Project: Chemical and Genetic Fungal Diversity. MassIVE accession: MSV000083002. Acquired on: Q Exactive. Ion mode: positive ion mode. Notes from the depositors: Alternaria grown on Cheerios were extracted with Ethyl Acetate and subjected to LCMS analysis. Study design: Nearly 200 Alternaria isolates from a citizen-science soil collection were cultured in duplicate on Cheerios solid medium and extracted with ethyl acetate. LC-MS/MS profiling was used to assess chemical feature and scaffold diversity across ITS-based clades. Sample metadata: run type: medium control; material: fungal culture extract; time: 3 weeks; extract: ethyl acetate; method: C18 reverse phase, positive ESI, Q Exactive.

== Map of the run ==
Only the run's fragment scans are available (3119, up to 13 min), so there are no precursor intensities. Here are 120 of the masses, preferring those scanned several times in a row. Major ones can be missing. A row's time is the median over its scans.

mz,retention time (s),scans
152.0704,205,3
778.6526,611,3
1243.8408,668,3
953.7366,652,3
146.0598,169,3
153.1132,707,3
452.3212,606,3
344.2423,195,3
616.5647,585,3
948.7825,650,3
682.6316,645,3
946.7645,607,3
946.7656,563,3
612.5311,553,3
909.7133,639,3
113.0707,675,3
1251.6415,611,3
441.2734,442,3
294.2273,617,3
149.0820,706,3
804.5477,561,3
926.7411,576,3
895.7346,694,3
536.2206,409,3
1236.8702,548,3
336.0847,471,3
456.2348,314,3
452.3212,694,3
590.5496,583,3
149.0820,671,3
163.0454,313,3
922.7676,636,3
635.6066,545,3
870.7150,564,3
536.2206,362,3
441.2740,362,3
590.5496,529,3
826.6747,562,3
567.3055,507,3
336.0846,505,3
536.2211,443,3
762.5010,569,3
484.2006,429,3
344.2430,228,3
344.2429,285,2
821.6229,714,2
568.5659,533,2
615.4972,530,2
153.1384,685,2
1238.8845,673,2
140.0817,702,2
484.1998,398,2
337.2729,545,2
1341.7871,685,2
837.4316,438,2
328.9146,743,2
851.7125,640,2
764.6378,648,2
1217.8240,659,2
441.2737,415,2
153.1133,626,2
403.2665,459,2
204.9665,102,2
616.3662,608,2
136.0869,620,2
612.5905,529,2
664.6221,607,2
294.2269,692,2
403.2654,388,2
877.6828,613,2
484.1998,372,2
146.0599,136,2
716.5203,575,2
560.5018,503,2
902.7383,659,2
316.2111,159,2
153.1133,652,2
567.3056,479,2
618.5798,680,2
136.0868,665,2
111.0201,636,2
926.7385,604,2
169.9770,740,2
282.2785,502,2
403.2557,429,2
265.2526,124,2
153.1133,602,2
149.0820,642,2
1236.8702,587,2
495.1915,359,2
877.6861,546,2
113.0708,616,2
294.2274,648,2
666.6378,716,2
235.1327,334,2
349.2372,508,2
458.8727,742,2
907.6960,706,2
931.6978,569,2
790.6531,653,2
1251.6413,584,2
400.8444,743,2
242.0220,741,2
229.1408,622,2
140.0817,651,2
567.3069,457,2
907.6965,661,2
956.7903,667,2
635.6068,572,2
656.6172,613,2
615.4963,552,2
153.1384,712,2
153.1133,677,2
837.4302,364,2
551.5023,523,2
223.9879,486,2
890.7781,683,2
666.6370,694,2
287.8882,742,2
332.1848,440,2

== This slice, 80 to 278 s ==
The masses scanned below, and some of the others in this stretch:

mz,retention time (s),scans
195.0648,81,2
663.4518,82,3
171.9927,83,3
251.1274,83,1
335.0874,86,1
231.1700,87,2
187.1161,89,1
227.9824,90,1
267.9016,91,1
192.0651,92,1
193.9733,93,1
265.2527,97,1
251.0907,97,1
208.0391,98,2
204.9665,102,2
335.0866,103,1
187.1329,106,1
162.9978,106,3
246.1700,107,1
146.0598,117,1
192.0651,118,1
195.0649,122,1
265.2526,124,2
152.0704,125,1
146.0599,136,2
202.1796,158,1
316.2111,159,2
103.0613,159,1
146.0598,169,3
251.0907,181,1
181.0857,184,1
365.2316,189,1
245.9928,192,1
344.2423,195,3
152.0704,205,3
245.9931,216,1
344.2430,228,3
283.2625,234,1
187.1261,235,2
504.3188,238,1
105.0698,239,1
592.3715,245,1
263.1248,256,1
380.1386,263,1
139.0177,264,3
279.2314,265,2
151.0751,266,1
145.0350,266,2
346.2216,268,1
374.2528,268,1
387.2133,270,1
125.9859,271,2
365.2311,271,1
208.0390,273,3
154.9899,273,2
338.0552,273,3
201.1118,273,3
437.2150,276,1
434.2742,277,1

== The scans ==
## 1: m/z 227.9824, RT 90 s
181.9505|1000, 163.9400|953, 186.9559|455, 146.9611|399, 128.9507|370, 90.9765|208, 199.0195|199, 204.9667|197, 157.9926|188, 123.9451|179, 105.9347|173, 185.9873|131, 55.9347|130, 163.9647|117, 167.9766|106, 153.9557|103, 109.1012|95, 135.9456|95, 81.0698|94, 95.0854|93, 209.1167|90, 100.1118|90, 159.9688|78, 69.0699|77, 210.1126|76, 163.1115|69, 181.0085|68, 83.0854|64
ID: Reads as iron adduct ion (FeC6H8N2O4+). Estimated probability 0.87.

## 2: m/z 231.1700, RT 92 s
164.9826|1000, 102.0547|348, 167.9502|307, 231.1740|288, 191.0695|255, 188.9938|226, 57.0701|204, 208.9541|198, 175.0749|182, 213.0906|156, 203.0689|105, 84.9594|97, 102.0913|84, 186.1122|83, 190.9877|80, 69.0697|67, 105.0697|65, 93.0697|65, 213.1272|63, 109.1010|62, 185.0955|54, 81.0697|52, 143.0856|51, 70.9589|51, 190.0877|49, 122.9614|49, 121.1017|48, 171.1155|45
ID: Composition C11H23N2O3+; not identified further. A better scan would help confirm this.

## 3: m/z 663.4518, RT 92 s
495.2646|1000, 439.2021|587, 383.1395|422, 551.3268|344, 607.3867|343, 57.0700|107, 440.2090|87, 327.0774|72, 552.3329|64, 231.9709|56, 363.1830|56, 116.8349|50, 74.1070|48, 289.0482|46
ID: Likely Tris(2,4-di-tert-butylphenyl)phosphate, CC(C)(C)c1ccc(OP(=O)(Oc2ccc(C(C)(C)C)cc2C(C)(C)C)Oc2ccc(C(C)(C)C)cc2C(C)(C)C)c(C(C)(C)C)c1 or a close isomer (C42H63O4P, [M+H]+). Estimated probability 0.77. Class: Organic phosphoric acids and derivatives.
Structure candidates for C42H63O4P [M+H]+, most likely first:
Tris(2,4-di-tert-butylphenyl)phosphate, CC(C)(C)c1ccc(OP(=O)(Oc2ccc(C(C)(C)C)cc2C(C)(C)C)Oc2ccc(C(C)(C)C)cc2C(C)(C)C)c(C(C)(C)C)c1: 30%
tris(3,5-ditert-butylphenyl) phosphate, CC(C)(C)c1cc(OP(=O)(Oc2cc(C(C)(C)C)cc(C(C)(C)C)c2)Oc2cc(C(C)(C)C)cc(C(C)(C)C)c2)cc(C(C)(C)C)c1: 5%
tris[2-(2,4,4-trimethylpentan-2-yl)phenyl] phosphate, CC(C)(C)CC(C)(C)c1ccccc1OP(=O)(Oc1ccccc1C(C)(C)CC(C)(C)C)Oc1ccccc1C(C)(C)CC(C)(C)C: 5%
none of these: 60%
Annotated peaks:
551.3268 = C34H48O4P+
495.2646 = C30H40O4P+
439.2021 = C26H32O4P+
383.1395 = C22H24O4P+
327.0774 = C18H16O4P+
57.0700 = C4H9+

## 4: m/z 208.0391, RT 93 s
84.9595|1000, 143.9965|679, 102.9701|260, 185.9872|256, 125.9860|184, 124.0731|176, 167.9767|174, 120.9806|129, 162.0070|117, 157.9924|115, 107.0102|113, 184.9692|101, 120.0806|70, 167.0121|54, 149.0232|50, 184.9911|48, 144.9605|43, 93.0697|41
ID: Reads as calcium adduct ion (CaC7H10N3O2+). Estimated probability 0.63.

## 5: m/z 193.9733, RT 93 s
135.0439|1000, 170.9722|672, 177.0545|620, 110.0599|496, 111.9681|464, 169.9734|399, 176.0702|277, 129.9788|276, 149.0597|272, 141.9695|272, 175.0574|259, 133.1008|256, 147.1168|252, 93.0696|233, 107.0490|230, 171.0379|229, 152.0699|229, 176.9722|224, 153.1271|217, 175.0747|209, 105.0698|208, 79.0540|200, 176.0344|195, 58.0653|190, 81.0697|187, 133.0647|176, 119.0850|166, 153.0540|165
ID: No annotation.

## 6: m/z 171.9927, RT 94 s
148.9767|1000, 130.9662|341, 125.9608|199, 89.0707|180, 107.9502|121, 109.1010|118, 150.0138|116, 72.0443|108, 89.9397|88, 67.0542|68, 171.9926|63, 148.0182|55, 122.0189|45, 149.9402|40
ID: Likely inorganic or metal-containing ion. Estimated probability 0.80.

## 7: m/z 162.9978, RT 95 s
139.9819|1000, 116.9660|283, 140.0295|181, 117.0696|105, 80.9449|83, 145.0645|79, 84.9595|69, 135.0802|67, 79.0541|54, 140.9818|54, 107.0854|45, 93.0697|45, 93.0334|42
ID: Likely inorganic or metal-containing ion. A better scan would help confirm this. Estimated probability 0.78.

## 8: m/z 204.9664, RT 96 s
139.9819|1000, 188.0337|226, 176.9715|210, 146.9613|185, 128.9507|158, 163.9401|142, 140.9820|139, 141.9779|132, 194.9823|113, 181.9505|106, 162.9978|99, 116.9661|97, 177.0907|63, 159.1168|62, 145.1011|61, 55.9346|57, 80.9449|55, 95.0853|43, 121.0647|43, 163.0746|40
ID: Likely inorganic or metal-containing ion. Estimated probability 0.80.

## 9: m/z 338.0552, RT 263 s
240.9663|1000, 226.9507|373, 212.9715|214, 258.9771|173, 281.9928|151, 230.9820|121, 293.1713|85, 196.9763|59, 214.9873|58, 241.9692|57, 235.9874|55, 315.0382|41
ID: Likely inorganic or metal-containing ion. Estimated probability 0.80.

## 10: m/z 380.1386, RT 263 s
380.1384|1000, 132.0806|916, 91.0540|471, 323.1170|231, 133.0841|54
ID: Likely Benzomalvin B, CN1C(=O)c2ccccc2-n2c(nc3ccccc3c2=O)C1=Cc1ccccc1 (C24H17N3O2, [M+H]+). Estimated probability 0.73. Class: Pyrimidodiazepines.
Structure candidates for C24H17N3O2 [M+H]+, most likely first:
Benzomalvin B, CN1C(=O)c2ccccc2-n2c(nc3ccccc3c2=O)C1=Cc1ccccc1: 73%
none of these: 27%
Annotated peaks:
380.1384 = C24H18N3O2+ precursor
323.1170 = C22H15N2O+ loss of C2H3NO
132.0806 = C9H10N+
91.0540 = C7H7+ benzyl/tropylium

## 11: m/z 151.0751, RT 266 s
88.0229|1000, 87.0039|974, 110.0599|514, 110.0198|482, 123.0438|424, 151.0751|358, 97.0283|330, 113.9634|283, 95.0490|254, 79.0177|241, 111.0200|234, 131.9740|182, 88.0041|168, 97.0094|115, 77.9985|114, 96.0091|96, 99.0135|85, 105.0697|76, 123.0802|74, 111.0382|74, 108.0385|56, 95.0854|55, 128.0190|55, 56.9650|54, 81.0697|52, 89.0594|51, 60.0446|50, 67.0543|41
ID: Composition C9H11O2+; not identified further. A better scan would help confirm this. Much of the strong signal is not assigned to this ion.

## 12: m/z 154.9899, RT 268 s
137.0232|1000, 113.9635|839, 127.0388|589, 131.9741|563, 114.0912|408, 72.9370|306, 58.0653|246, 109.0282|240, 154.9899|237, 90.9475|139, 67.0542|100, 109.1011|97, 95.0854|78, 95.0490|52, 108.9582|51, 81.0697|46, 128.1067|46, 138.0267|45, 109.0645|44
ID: Reads as iron adduct ion (FeC4H7N2O+). Estimated probability 0.93.

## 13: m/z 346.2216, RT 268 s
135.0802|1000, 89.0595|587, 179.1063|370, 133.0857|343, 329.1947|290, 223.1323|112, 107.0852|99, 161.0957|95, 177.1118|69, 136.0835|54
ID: Tentatively Cc1ccc(OCCOCCOCCOCCOCCO)cc1 or a related isomer (C17H28O6, [M+NH4]+). Estimated probability 0.51.
Structure candidates for C17H28O6 [M+NH4]+, most likely first:
Cc1ccc(OCCOCCOCCOCCOCCO)cc1: 33%
Cc1cccc(OCCOCCOCCOCCOCCO)c1 (in silico): 4%
Cc1ccccc1OCCOCCOCCOCCOCCO (in silico): 3%
none of these: 60%
Annotated peaks:
329.1947 = C17H29O6+ loss of NH3
179.1063 = C11H15O2+
177.1118 = C8H17O4+
161.0957 = C11H13O+
135.0802 = C9H11O+
133.0857 = C6H13O3+
107.0852 = C8H11+
89.0595 = C4H9O2+

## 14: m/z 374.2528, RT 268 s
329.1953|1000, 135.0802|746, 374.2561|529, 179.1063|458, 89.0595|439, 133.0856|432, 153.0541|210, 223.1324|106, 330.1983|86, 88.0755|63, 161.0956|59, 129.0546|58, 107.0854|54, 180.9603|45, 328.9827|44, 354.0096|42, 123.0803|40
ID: Losses from the precursor: C2H7N to 329.1953. Candidate ion formulas, none certain: C19H36NO6+, score 0.86. Assuming C19H36NO6+: assigned ions: 329.1953 C17H29O6+, 179.1063 C11H15O2+, 161.0956 C11H13O+, 153.0541 C8H9O3+, 135.0802 C9H11O+, 133.0856 C6H13O3+, 129.0546 C6H9O3+, 123.0803 C8H11O+, 107.0854 C8H11+, 89.0595 C4H9O2+, 88.0755 C4H10NO+.

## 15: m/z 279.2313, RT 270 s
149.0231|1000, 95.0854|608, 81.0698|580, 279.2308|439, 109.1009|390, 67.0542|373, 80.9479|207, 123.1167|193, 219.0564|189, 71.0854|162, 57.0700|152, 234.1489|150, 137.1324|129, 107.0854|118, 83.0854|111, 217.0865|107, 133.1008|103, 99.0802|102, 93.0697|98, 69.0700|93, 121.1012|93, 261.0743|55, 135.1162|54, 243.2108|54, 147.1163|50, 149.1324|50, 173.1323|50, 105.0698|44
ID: Composition C18H31O2+; not identified further. Possibly formed in the source. Estimated probability 1.00.
Annotated peaks:
279.2308 = C18H31O2+ precursor
243.2108 = C18H27+ loss of 2 H2O
149.1324 = C11H17+
147.1163 = C11H15+
137.1324 = C10H17+
135.1162 = C10H15+
133.1008 = C10H13+
123.1167 = C9H15+
121.1012 = C9H13+
109.1009 = C8H13+
107.0854 = C8H11+
105.0698 = C8H9+
99.0802 = C6H11O+
95.0854 = C7H11+
93.0697 = C7H9+
83.0854 = C6H11+
81.0698 = C6H9+
71.0854 = C5H11+
69.0700 = C5H9+
67.0542 = C5H7+
57.0700 = C4H9+

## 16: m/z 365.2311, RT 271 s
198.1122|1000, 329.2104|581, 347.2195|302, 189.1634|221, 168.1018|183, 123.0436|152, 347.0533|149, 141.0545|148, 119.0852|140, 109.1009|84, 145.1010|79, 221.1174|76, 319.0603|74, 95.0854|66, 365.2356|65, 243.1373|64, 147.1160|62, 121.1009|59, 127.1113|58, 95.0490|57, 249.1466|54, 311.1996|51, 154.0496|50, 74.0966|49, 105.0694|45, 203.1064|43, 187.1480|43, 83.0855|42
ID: Likely formula C21H32O5 ([M+H]+, ion C21H33O5+).

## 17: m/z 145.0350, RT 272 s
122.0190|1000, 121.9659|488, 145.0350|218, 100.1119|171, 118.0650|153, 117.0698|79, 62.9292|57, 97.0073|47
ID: Not annotated.

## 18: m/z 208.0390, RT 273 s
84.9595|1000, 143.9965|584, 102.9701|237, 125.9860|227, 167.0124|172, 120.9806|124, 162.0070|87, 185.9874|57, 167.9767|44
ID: Reads as calcium adduct ion (CaC7H10N3O2+). Estimated probability 0.63.

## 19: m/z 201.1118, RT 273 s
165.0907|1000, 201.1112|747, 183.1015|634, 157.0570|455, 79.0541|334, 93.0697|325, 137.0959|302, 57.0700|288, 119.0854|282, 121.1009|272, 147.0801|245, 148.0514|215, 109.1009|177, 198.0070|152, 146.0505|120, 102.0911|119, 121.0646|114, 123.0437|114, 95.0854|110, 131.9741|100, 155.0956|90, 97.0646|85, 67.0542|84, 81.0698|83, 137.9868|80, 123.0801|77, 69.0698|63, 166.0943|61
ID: Likely formula C10H16O4 ([M+H]+, ion C10H17O4+). Estimated probability 0.89.
Annotated peaks:
201.1112 = C10H17O4+ precursor
183.1015 = C10H15O3+ loss of H2O
165.0907 = C10H13O2+ loss of 2 H2O
147.0801 = C10H11O+ loss of 3 H2O
137.0959 = C9H13O+ loss of CH2O2 + H2O
123.0801 = C8H11O+ loss of C2H6O3
123.0437 = C7H7O2+
121.1009 = C9H13+ loss of CH4O4
121.0646 = C8H9O+
119.0854 = C9H11+
109.1009 = C8H13+ loss of C2H4O4
97.0646 = C6H9O+
95.0854 = C7H11+
93.0697 = C7H9+
81.0698 = C6H9+
79.0541 = C6H7+
69.0698 = C5H9+
67.0542 = C5H7+
57.0700 = C4H9+

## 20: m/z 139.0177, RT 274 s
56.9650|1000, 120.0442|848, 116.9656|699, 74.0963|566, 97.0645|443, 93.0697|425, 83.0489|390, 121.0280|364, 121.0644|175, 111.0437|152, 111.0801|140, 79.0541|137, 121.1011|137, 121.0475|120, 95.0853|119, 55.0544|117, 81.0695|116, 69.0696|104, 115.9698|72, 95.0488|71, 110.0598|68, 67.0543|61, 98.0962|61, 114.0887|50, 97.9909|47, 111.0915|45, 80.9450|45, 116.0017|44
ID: Reads as calcium adduct ion (CaC4H7N2O+). A better scan would help confirm this. Estimated probability 0.77.

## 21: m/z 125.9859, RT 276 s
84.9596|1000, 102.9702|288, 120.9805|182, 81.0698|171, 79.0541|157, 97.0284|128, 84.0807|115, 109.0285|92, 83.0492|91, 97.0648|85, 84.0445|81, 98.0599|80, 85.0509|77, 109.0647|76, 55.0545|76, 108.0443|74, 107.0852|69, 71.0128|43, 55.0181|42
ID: Reads as calcium adduct ion (CaC3H4NO2+). Estimated probability 0.65.

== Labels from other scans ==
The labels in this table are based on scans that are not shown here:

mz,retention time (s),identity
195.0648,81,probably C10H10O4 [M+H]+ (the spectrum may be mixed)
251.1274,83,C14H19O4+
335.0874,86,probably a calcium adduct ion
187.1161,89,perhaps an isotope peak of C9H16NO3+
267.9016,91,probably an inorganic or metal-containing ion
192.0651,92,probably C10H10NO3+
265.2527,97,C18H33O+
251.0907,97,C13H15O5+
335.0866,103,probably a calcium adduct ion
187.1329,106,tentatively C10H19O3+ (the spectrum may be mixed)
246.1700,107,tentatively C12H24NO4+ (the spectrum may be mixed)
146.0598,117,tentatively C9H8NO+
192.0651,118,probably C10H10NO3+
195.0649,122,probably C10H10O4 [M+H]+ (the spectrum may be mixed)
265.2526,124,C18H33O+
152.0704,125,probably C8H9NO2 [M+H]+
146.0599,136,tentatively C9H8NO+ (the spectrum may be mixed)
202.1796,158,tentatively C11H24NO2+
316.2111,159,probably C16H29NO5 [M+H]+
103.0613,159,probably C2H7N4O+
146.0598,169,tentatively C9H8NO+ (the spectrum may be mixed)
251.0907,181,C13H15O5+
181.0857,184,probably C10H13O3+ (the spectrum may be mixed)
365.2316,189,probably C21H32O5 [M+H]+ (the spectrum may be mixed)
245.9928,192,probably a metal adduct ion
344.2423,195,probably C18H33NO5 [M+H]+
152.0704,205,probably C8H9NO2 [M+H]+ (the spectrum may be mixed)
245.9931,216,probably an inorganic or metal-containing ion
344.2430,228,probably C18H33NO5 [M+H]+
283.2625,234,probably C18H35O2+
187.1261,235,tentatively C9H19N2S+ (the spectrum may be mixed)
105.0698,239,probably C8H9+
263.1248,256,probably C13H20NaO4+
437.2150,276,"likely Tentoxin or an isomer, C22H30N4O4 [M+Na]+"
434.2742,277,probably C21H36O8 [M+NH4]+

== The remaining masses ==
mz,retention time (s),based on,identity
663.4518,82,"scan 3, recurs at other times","likely Tris(2,4-di-tert-butylphenyl)phosphate or an isomer, C42H63O4P [M+H]+, usually a lab contaminant (perhaps background, or a peak's tail)"
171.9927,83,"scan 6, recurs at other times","probably an inorganic or metal-containing ion (perhaps background, or a peak's tail)"
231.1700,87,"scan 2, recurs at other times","probably C11H23N2O3+ (perhaps background, or a peak's tail)"
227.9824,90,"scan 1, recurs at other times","probably an iron adduct ion (perhaps background, or a peak's tail)"
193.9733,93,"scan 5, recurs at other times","not assigned (perhaps background, or a peak's tail)"
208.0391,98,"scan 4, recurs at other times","probably a calcium adduct ion (perhaps background, or a peak's tail)"
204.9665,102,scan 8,probably an inorganic or metal-containing ion
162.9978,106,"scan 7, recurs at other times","probably an inorganic or metal-containing ion (perhaps background, or a peak's tail)"
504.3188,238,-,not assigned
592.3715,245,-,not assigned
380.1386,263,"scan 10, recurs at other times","likely Benzomalvin B, C24H17N3O2 [M+H]+ (perhaps background, or a peak's tail)"
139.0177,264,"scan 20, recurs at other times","probably a calcium adduct ion (perhaps background, or a peak's tail)"
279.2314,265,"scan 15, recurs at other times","C18H31O2+ (perhaps background, or a peak's tail)"
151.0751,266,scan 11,probably C9H11O2+ (the spectrum may be mixed)
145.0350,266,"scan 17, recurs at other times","not assigned (perhaps background, or a peak's tail)"
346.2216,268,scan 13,"tentatively Cc1ccc(OCCOCCOCCOCCOCCO)cc1 or an isomer, C17H28O6 [M+NH4]+, usually a lab contaminant"
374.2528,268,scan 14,not assigned
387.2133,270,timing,probably [M+Na]+ of the molecule that gives 365.2311 (C21H32O5)
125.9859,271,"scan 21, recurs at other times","probably a calcium adduct ion (perhaps background, or a peak's tail)"
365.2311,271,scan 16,probably C21H32O5 [M+H]+
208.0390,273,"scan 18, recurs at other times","probably a calcium adduct ion (perhaps background, or a peak's tail)"
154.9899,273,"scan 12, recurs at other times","probably an iron adduct ion (perhaps background, or a peak's tail)"
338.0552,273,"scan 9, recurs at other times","probably an inorganic or metal-containing ion (perhaps background, or a peak's tail)"
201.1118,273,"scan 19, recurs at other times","probably C10H16O4 [M+H]+ (perhaps background, or a peak's tail)"

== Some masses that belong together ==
- At 271 s, 2 masses probably come from one molecule, C21H32O5: 365.2311 [M+H]+ and 387.2133 [M+Na]+.